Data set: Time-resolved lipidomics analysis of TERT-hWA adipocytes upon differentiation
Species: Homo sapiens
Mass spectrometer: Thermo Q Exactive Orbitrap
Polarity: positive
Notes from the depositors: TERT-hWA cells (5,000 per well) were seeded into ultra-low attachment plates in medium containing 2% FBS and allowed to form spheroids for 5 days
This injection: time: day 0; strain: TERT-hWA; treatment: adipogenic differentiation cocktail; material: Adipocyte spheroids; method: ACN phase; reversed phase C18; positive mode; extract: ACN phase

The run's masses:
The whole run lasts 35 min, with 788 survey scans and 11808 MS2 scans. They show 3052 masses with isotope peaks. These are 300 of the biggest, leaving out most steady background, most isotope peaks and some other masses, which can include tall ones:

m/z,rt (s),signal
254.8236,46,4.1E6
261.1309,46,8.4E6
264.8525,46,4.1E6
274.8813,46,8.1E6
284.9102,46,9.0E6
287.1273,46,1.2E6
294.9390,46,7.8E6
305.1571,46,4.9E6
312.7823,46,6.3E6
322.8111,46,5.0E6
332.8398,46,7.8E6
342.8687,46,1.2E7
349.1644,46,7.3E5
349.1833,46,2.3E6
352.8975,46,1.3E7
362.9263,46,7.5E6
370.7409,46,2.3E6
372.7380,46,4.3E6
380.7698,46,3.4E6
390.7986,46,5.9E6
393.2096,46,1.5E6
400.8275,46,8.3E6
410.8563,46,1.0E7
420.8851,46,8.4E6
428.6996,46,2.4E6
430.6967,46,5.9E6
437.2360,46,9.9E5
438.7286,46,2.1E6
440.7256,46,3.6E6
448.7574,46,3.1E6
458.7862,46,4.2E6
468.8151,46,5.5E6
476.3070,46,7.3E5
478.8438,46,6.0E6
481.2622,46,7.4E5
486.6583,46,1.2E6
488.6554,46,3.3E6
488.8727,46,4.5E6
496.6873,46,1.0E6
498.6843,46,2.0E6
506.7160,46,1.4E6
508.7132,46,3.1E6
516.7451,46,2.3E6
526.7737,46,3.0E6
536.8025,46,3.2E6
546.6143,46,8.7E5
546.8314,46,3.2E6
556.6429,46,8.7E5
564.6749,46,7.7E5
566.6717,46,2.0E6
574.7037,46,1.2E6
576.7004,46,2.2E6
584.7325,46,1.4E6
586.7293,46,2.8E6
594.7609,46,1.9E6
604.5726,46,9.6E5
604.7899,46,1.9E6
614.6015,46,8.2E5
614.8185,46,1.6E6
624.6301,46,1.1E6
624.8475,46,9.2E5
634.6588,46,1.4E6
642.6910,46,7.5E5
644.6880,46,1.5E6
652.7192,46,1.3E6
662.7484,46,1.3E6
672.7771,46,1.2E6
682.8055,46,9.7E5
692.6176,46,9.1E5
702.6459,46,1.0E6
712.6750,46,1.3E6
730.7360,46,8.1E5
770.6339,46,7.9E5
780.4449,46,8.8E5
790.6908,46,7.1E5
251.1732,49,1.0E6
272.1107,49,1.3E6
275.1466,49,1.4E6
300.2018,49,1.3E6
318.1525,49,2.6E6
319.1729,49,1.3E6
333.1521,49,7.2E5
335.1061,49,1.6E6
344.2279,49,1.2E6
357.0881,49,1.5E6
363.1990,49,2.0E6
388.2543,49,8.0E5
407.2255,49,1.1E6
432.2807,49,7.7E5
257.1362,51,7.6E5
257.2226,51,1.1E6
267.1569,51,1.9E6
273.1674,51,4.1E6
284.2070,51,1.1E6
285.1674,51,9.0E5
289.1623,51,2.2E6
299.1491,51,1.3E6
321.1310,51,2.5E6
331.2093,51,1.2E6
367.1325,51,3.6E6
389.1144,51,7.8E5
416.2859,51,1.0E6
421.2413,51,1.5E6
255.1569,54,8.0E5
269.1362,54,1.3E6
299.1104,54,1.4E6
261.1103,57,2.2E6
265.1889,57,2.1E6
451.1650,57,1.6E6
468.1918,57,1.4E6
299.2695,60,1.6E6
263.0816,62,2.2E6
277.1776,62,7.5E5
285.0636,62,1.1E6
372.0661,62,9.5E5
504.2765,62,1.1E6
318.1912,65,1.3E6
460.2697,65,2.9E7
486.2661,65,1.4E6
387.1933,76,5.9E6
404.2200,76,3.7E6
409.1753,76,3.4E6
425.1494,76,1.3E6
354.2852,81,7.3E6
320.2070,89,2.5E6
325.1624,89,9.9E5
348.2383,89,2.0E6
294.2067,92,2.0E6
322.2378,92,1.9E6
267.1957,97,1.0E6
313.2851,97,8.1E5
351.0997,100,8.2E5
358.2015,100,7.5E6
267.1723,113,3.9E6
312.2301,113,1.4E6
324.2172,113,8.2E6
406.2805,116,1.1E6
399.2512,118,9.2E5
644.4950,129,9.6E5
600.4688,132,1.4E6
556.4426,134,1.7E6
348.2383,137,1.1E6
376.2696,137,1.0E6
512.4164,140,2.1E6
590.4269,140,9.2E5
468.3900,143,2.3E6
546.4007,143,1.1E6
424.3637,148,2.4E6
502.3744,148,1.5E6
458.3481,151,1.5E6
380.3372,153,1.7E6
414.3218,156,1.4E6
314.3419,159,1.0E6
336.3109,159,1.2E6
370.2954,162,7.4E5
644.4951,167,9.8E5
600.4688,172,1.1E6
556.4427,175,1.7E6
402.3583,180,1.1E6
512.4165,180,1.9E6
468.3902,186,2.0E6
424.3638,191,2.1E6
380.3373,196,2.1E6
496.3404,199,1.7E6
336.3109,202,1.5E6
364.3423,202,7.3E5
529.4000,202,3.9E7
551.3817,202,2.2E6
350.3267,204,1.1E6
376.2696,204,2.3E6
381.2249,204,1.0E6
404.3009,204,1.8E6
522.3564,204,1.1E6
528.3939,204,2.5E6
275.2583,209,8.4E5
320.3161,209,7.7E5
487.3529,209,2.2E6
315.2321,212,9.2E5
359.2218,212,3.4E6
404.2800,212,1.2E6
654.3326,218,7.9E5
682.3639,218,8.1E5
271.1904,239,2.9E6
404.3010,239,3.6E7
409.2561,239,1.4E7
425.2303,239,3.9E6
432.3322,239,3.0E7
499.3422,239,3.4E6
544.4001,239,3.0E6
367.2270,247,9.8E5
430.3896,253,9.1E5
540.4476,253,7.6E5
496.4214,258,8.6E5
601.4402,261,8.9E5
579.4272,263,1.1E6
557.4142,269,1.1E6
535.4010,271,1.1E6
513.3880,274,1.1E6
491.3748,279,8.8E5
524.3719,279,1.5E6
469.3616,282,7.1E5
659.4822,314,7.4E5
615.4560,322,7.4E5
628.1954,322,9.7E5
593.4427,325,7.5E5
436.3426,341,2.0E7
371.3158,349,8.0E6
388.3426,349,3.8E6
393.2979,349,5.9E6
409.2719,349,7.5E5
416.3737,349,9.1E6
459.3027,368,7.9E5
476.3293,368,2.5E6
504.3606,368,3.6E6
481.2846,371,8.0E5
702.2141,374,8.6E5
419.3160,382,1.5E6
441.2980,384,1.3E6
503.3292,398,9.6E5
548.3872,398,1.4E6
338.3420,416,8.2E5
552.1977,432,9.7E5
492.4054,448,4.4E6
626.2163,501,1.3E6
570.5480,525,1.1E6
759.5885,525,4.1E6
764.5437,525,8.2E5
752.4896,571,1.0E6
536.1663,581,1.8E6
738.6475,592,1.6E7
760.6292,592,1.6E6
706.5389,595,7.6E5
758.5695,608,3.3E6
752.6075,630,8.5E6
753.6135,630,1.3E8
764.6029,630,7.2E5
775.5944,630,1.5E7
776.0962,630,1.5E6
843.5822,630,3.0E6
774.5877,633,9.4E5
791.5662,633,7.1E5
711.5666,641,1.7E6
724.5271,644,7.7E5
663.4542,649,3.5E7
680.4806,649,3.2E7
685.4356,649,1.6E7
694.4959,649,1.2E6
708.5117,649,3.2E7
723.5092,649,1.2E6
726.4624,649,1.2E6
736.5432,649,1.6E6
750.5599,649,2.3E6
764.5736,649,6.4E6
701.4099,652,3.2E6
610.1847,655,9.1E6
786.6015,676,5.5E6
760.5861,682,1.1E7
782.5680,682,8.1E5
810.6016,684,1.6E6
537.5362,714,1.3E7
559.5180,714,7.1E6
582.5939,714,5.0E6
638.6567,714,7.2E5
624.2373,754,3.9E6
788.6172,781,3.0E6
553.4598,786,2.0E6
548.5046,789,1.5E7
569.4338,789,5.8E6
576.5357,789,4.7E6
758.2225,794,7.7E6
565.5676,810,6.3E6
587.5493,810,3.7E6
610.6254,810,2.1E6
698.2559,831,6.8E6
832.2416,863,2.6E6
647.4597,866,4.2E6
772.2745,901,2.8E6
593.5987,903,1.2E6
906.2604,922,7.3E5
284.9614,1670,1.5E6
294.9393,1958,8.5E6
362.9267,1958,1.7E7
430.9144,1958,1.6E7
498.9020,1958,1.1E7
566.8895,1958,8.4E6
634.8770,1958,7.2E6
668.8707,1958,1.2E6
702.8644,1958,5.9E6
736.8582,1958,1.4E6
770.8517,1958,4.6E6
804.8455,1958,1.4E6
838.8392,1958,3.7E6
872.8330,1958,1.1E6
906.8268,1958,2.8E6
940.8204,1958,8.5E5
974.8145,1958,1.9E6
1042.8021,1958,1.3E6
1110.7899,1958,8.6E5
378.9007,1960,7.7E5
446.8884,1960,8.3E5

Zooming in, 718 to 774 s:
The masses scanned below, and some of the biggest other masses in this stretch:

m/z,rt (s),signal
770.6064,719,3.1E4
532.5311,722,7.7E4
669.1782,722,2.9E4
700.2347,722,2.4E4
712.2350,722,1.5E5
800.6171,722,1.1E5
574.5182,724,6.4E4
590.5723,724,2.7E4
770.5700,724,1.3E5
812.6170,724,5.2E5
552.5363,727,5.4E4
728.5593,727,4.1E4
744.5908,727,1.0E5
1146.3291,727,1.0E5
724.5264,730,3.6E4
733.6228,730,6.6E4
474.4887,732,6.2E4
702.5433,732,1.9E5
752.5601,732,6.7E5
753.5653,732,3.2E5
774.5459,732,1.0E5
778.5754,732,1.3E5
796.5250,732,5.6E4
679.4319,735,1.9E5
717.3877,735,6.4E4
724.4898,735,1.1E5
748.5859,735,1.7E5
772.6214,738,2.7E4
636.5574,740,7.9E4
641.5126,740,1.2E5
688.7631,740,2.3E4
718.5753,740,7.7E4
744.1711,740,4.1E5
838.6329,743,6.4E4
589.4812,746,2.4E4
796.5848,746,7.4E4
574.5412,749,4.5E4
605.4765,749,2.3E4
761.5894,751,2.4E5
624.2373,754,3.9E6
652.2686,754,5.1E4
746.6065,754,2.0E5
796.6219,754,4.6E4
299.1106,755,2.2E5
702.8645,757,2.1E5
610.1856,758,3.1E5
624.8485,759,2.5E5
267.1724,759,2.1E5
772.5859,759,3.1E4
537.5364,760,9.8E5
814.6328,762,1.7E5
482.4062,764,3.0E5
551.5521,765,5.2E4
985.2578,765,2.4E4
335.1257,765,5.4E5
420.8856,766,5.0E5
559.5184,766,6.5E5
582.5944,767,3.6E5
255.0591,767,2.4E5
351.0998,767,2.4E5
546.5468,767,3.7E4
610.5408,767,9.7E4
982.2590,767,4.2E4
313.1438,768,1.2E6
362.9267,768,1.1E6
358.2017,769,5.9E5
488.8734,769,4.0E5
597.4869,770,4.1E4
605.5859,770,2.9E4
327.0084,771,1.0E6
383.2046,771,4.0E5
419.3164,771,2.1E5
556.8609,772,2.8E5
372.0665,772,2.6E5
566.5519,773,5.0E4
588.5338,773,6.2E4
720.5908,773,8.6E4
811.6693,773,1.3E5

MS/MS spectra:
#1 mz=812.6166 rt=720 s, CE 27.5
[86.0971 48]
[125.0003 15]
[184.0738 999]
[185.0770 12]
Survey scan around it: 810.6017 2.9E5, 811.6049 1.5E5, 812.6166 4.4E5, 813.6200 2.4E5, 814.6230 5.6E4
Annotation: Lipid PC 38:3 (C46H86NO8P, [M+H]+); chains and positions are not fixed. Estimated probability 0.96.
Peak formulas, by exact mass:
  184.0738 C5H15NO4P+
  86.0971 C5H12N+

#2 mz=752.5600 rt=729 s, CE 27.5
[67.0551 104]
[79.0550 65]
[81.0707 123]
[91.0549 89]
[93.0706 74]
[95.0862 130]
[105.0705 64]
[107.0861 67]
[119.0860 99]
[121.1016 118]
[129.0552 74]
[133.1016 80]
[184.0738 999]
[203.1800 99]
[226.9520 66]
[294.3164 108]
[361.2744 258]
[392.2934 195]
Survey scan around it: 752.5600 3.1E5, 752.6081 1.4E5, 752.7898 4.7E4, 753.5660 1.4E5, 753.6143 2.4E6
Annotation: Composition C43H79NO7P+; not identified further. Estimated probability 1.00. Likely class: Glycerophospholipids.
Peak formulas, by exact mass:
  392.2934 C20H43NO4P+
  361.2744 C23H37O3+
  294.3164 C20H40N+
  203.1800 C15H23+
  184.0738 C5H15NO4P+
  133.1016 C10H13+
  129.0552 C6H9O3+
  121.1016 C9H13+
  119.0860 C9H11+
  107.0861 C8H11+
  105.0705 C8H9+
  95.0862 C7H11+
  93.0706 C7H9+
  91.0549 C7H7+
  81.0707 C6H9+
  79.0550 C6H7+
  67.0551 C5H7+

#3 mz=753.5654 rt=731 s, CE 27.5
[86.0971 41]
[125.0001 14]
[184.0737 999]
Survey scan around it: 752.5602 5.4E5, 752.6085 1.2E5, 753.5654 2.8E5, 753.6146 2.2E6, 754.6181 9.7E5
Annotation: Composition C43H79NO7P+; not identified further. Estimated probability 0.92. Likely class: Glycerophospholipids. The selected precursor is its M+1 isotope peak. The spectrum may be mixed.

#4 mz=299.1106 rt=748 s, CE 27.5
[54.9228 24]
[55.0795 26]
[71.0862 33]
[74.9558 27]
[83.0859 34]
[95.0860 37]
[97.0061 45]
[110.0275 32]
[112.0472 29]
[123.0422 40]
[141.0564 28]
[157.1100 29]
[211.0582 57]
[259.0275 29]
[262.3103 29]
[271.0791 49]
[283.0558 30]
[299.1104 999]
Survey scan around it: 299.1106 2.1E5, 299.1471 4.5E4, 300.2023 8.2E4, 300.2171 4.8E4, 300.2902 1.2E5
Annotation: Ion formula probably C12H20NaO7+. Estimated probability 0.79.
Ranked candidates for C12H20O7 [M+Na]+:
  Triethyl citrate, CCOC(=O)CC(O)(CC(=O)OCC)C(=O)OCC, p=43%
  not listed, p=57%
Peak formulas, by exact mass:
  299.1104 C12H20NaO7+ (precursor)
  271.0791 C10H16NaO7+ (loss of C2H4)
  211.0582 C8H12NaO5+ (loss of C4H8O2)
  123.0422 C5H8NaO2+
  95.0860 C7H11+
  83.0859 C6H11+
  71.0862 C5H11+

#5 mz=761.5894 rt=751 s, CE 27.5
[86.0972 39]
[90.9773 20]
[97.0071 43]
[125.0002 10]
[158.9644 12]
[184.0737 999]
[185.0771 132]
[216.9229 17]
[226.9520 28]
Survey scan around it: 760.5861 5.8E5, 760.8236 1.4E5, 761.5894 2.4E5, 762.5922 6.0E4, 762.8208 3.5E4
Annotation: Probably PC 34:1, C42H82NO8P, as [M+H]+. The selected precursor is its M+1 isotope peak. Estimated probability 0.87.

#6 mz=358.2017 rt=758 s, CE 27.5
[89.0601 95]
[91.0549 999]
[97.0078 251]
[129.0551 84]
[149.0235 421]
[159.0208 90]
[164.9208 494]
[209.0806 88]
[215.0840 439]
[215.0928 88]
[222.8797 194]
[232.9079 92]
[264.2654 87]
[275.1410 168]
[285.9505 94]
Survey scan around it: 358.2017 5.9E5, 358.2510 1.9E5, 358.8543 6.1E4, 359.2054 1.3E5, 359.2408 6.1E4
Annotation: Ion formula probably C21H28NO4+. A better scan would help confirm this.

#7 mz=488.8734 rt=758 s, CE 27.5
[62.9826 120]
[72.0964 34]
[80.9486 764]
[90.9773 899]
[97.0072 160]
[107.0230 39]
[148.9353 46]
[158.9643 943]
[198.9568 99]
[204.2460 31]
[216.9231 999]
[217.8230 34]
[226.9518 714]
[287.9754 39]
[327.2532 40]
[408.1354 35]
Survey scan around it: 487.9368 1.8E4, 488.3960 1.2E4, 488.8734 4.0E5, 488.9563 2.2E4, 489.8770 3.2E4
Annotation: Likely inorganic or metal-containing ion. Estimated probability 0.80.

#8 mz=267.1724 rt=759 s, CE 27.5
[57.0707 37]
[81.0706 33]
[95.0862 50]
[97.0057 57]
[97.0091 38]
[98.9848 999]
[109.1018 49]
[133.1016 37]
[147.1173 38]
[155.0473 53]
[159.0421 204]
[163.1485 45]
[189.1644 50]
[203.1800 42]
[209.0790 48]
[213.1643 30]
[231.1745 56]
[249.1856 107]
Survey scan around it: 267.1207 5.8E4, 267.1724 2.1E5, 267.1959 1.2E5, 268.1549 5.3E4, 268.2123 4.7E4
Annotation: [M+H]+ of C12H27O4P; probably Tributyl phosphate, CCCCOP(=O)(OCCCC)OCCCC or a near isomer. Estimated probability 0.71. Likely class: Organic phosphoric acids and derivatives. The spectrum may be mixed.
Ranked candidates for C12H27O4P [M+H]+:
  Tributyl phosphate, CCCCOP(=O)(OCCCC)OCCCC, p=38%
  Triisobutyl phosphate, CC(C)COP(=O)(OCC(C)C)OCC(C)C, p=4%
  not listed, p=58%
Peak formulas, by exact mass:
  163.1485 C12H19+
  155.0473 C4H12O4P+
  109.1018 C8H13+
  98.9848 H4O4P+
  97.0057 CH6O3P+
  95.0862 C7H11+

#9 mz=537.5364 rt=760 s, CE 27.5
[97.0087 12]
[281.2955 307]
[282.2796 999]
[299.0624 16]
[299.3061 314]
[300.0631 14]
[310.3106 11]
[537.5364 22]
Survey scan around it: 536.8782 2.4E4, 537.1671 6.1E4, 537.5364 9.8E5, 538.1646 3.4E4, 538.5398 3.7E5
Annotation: [M+H]+ of C34H68N2O2; probably N-[2-(hexadecanoylamino)ethyl]hexadecanamide, CCCCCCCCCCCCCCCC(=O)NCCNC(=O)CCCCCCCCCCCCCCC or a near isomer. Estimated probability 0.73. Likely class: Fatty Acyls.
Peak formulas, by exact mass:
  537.5364 C34H69N2O2+ (precursor)
  299.3061 C18H39N2O+
  282.2796 C18H36NO+
  281.2955 C18H37N2+

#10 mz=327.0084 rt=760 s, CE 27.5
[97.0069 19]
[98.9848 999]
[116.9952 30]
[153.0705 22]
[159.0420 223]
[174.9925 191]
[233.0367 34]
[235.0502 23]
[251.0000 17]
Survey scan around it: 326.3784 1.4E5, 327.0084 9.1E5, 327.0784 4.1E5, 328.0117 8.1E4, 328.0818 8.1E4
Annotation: Ion formula probably C9H19Cl3O4P+.

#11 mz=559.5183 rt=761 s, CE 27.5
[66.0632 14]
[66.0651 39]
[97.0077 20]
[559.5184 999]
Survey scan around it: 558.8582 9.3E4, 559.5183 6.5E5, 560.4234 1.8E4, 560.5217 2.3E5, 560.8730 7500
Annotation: Composition C34H68N2NaO2+; not identified further. This ion alone may not settle the call.

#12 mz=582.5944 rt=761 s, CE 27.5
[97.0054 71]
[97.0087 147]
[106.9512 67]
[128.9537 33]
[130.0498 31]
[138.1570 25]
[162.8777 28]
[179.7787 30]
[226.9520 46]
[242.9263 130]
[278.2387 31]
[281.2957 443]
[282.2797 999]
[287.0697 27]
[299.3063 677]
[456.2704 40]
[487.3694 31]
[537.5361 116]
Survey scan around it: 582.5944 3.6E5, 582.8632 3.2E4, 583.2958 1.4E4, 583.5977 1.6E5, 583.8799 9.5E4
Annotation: Tentatively N-[2-(hexadecanoylamino)ethyl]octadecanamide, CCCCCCCCCCCCCCCCCC(=O)NCCNC(=O)CCCCCCCCCCCCCCC or a related isomer (C36H72N2O2, [M+NH4]+). Estimated probability 0.64.
Peak formulas, by exact mass:
  537.5361 C34H69N2O2+ (loss of C2H7N)
  299.3063 C18H39N2O+
  282.2797 C18H36NO+
  281.2957 C18H37N2+

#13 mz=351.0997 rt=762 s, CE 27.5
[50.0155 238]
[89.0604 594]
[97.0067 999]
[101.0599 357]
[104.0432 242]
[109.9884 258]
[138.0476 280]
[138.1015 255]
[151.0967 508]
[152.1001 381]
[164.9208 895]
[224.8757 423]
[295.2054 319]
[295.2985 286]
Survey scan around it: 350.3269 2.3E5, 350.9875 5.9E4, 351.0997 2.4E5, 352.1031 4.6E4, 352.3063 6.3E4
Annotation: Composition C19H20KO4+; not identified further. This ion alone may not settle the call. Much of the strong signal is not assigned to this ion.

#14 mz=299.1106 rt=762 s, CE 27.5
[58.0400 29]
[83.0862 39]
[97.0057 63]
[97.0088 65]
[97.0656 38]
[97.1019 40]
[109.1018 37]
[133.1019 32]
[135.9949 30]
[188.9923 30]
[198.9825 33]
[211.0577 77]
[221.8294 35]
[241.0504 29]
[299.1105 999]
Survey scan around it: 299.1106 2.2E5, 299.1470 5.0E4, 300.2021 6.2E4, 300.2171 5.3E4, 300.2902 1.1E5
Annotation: Likely Triethyl citrate, CCOC(=O)CC(O)(CC(=O)OCC)C(=O)OCC (C12H20O7, [M+Na]+). Estimated probability 0.82. Likely class: Carboxylic acids and derivatives. A better scan would help confirm this.
Ranked candidates for C12H20O7 [M+Na]+:
  Triethyl citrate, CCOC(=O)CC(O)(CC(=O)OCC)C(=O)OCC, p=82%
  not listed, p=18%
Peak formulas, by exact mass:
  299.1105 C12H20NaO7+ (precursor)
  211.0577 C8H12NaO5+ (loss of C4H8O2)
  133.1019 C10H13+
  109.1018 C8H13+
  97.1019 C7H13+
  97.0656 C6H9O+
  83.0862 C6H11+

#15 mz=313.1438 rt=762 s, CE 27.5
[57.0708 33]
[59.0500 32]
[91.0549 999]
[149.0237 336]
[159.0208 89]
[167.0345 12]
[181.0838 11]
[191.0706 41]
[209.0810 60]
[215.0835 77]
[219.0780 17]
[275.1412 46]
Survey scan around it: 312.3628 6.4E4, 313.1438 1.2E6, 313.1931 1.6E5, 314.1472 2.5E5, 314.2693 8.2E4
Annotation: [M+H]+ of C19H20O4; probably Benzyl butyl phthalate, CCCCOC(=O)c1ccccc1C(=O)OCc1ccccc1 or a near isomer. Estimated probability 0.83.
Peak formulas, by exact mass:
  209.0810 C11H13O4+
  191.0706 C11H11O3+
  149.0237 C8H5O3+
  91.0549 C7H7+

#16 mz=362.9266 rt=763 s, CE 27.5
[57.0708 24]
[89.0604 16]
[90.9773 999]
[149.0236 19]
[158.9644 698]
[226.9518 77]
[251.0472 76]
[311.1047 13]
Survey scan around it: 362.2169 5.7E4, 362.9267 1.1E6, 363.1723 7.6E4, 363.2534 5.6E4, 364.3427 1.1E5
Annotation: Likely salt cluster ion. Estimated probability 0.94.

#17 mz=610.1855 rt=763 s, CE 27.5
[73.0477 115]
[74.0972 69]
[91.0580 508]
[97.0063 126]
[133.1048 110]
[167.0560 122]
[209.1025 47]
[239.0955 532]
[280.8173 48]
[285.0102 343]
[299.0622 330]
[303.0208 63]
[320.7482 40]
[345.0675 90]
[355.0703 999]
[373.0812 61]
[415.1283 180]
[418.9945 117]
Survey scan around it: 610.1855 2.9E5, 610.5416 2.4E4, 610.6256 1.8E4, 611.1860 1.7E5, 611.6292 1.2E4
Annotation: Likely siloxane background ion. Estimated probability 0.95.

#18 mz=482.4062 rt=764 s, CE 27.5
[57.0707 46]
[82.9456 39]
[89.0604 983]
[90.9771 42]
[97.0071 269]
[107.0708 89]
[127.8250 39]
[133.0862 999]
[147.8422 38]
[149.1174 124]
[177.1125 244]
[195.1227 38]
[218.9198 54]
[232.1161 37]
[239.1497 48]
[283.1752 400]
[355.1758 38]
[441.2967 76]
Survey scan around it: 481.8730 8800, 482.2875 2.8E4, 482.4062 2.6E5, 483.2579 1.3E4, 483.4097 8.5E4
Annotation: Likely formula C25H52O7 ([M+NH4]+, ion C25H56NO7+). Estimated probability 0.90.
Ranked candidates for C25H52O7 [M+NH4]+:
  CCCCCCCCCCCCCOCCOCCOCCOCCOCCOCCO, p=27%
  CCCCCCCCCCCC(C)OCCOCCOCCOCCOCCOCCO (in silico), p=8%
  not listed, p=65%
Peak formulas, by exact mass:
  283.1752 C12H27O7+
  239.1497 C10H23O6+
  149.1174 C7H17O3+
  107.0708 C4H11O3+
  57.0707 C4H9+

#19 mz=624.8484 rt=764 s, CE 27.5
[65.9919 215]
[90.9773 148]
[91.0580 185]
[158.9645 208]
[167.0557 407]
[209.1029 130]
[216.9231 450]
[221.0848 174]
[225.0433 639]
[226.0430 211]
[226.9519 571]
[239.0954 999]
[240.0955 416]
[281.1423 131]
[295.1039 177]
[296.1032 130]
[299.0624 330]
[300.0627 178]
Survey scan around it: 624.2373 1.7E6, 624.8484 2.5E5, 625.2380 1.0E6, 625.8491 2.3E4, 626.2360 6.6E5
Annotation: Likely inorganic or metal-containing ion. Estimated probability 0.80. The spectrum may be mixed.

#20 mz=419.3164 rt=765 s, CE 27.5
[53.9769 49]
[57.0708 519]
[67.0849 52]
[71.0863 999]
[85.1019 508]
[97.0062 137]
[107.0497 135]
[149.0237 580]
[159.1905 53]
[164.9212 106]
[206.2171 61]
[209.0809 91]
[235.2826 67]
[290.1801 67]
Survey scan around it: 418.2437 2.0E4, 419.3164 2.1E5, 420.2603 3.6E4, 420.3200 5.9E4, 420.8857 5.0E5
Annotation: Fragments with one fitting formula: 107.0497 C7H7O+, 85.1019 C6H13+.

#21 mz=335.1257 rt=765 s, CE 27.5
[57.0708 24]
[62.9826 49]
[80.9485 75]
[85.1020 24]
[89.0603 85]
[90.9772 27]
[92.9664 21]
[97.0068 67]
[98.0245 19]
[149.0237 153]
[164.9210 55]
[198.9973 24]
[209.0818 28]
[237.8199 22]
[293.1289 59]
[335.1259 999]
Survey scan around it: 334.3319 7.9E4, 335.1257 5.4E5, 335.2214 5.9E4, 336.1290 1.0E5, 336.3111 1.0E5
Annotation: Composition C19H20NaO4+; not identified further. This ion alone may not settle the call.

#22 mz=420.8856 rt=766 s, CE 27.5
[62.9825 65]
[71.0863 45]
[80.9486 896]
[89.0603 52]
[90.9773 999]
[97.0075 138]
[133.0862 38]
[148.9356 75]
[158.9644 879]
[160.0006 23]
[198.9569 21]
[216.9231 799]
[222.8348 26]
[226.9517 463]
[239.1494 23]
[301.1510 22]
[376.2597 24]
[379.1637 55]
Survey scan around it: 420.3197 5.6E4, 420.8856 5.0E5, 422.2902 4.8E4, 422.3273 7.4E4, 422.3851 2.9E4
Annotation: Likely inorganic or metal-containing ion. Estimated probability 0.80.

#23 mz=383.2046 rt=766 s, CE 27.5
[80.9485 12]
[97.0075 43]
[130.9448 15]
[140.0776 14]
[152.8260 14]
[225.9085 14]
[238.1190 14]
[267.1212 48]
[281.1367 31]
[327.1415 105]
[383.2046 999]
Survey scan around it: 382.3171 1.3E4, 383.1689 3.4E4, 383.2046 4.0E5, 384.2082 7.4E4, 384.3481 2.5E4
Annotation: Tentatively Tributyl citrate, CCCCOC(=O)CC(O)(CC(=O)OCCCC)C(=O)OCCCC (C18H32O7, [M+Na]+). Estimated probability 0.57. Likely class: Carboxylic acids and derivatives.
Ranked candidates for C18H32O7 [M+Na]+:
  Tributyl citrate, CCCCOC(=O)CC(O)(CC(=O)OCCCC)C(=O)OCCCC, p=57%
  tris(2-methylpropyl) 2-hydroxypropane-1,2,3-tricarboxylate, CC(C)COC(=O)CC(O)(CC(=O)OCC(C)C)C(=O)OCC(C)C, p=7%
  not listed, p=36%
Peak formulas, by exact mass:
  383.2046 C18H32NaO7+ (precursor)
  327.1415 C14H24NaO7+ (loss of C4H8)
  281.1367 C13H22NaO5+
  267.1212 C12H20NaO5+

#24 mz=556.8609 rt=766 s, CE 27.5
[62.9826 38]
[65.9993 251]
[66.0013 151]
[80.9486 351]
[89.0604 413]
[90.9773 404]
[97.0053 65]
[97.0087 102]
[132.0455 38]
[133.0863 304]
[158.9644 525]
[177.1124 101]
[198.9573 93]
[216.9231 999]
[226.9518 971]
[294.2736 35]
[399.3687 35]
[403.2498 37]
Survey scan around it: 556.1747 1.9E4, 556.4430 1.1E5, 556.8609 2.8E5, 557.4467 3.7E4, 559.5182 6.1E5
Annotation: Likely inorganic or metal-containing ion. Estimated probability 0.80.

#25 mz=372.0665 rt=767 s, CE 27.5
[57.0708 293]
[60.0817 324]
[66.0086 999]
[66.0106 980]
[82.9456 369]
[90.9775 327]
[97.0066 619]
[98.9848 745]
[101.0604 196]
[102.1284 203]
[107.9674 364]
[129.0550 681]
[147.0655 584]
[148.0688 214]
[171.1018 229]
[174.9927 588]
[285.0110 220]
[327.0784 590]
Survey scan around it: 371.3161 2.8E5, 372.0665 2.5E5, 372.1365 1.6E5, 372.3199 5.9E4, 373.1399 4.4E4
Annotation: Fragments with one fitting formula: 171.1018 C9H15O3+, 147.0655 C6H11O4+, 129.0550 C6H9O3+, 102.1284 C6H16N+, 101.0604 C5H9O2+. The spectrum may be mixed.

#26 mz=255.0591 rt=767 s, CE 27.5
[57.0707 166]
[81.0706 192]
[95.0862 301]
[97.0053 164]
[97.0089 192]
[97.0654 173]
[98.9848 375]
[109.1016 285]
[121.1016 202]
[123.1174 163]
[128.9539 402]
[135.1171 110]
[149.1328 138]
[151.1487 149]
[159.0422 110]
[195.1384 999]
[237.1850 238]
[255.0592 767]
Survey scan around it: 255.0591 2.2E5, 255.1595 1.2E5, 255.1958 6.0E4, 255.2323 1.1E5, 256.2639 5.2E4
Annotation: No annotation. The spectrum may be mixed.

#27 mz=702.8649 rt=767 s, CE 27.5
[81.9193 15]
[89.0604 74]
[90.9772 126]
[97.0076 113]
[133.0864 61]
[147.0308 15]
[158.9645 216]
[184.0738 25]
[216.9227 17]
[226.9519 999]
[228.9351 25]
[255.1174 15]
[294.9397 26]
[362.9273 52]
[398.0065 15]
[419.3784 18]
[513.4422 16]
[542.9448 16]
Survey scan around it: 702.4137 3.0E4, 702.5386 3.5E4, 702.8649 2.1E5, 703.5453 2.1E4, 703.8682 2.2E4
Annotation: Fragments with one fitting formula: 133.0864 C6H13O3+, 89.0604 C4H9O2+.

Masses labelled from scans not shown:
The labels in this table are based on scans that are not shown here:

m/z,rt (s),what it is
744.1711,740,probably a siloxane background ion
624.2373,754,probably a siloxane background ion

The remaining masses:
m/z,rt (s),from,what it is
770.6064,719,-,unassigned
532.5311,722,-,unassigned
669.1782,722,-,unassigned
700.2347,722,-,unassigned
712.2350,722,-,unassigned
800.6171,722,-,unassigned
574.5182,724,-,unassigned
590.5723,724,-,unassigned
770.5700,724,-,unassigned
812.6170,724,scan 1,"PC 38:3, C46H86NO8P [M+H]+"
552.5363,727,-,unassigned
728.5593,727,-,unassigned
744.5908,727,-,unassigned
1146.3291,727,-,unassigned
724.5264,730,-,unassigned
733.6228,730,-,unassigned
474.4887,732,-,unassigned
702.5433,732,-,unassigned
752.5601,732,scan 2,C43H79NO7P+
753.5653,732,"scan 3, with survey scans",probably an isotope peak of 752.5601
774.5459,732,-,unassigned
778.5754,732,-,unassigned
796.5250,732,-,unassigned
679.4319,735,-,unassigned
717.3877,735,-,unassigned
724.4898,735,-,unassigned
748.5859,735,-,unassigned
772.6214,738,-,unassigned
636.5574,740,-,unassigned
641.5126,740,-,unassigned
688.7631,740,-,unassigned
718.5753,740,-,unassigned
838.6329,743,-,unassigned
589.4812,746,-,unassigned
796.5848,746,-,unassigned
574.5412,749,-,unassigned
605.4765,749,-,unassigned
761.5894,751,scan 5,perhaps an isotope peak of C42H83NO8P+
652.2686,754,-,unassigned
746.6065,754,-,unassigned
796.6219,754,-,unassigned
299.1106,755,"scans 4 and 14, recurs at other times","likely Triethyl citrate, C12H20O7 [M+Na]+, usually a lab contaminant (perhaps background, or a peak's tail)"
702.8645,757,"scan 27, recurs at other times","unassigned (perhaps background, or a peak's tail)"
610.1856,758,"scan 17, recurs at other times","probably a siloxane background ion (perhaps background, or a peak's tail)"
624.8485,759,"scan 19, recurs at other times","probably an inorganic or metal-containing ion (perhaps background, or a peak's tail)"
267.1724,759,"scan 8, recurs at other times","likely Tributyl phosphate or an isomer, C12H27O4P [M+H]+ (the spectrum may be mixed), usually a lab contaminant (perhaps background, or a peak's tail)"
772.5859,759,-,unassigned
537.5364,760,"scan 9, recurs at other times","likely N-[2-(hexadecanoylamino)ethyl]hexadecanamide or an isomer, C34H68N2O2 [M+H]+, usually a lab contaminant (perhaps background, or a peak's tail)"
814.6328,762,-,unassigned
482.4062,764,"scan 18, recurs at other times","probably C25H52O7 [M+NH4]+ (perhaps background, or a peak's tail)"
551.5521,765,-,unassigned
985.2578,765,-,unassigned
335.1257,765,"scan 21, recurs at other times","probably C19H20NaO4+ (perhaps background, or a peak's tail)"
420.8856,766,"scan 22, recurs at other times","probably an inorganic or metal-containing ion (perhaps background, or a peak's tail)"
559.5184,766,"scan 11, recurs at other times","probably C34H68N2NaO2+ (perhaps background, or a peak's tail)"
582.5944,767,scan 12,"tentatively N-[2-(hexadecanoylamino)ethyl]octadecanamide or an isomer, C36H72N2O2 [M+NH4]+, usually a lab contaminant"
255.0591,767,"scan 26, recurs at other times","unassigned (perhaps background, or a peak's tail)"
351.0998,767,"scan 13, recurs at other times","probably C19H20KO4+ (the spectrum may be mixed) (perhaps background, or a peak's tail)"
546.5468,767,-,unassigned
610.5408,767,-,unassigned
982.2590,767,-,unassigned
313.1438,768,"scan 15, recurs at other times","likely Benzyl butyl phthalate or an isomer, C19H20O4 [M+H]+, usually a lab contaminant (perhaps background, or a peak's tail)"
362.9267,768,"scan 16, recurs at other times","probably a salt cluster ion (perhaps background, or a peak's tail)"
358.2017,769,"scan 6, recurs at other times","tentatively C21H28NO4+ (perhaps background, or a peak's tail)"
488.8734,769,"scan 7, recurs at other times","probably an inorganic or metal-containing ion (perhaps background, or a peak's tail)"
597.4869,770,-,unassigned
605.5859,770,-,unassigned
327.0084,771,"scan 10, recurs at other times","tentatively C9H19Cl3O4P+ (perhaps background, or a peak's tail)"
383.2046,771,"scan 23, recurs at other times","tentatively Tributyl citrate, C18H32O7 [M+Na]+, usually a lab contaminant (perhaps background, or a peak's tail)"
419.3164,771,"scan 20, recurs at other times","unassigned (perhaps background, or a peak's tail)"
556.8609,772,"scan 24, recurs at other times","probably an inorganic or metal-containing ion (perhaps background, or a peak's tail)"
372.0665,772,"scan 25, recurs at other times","unassigned (perhaps background, or a peak's tail)"
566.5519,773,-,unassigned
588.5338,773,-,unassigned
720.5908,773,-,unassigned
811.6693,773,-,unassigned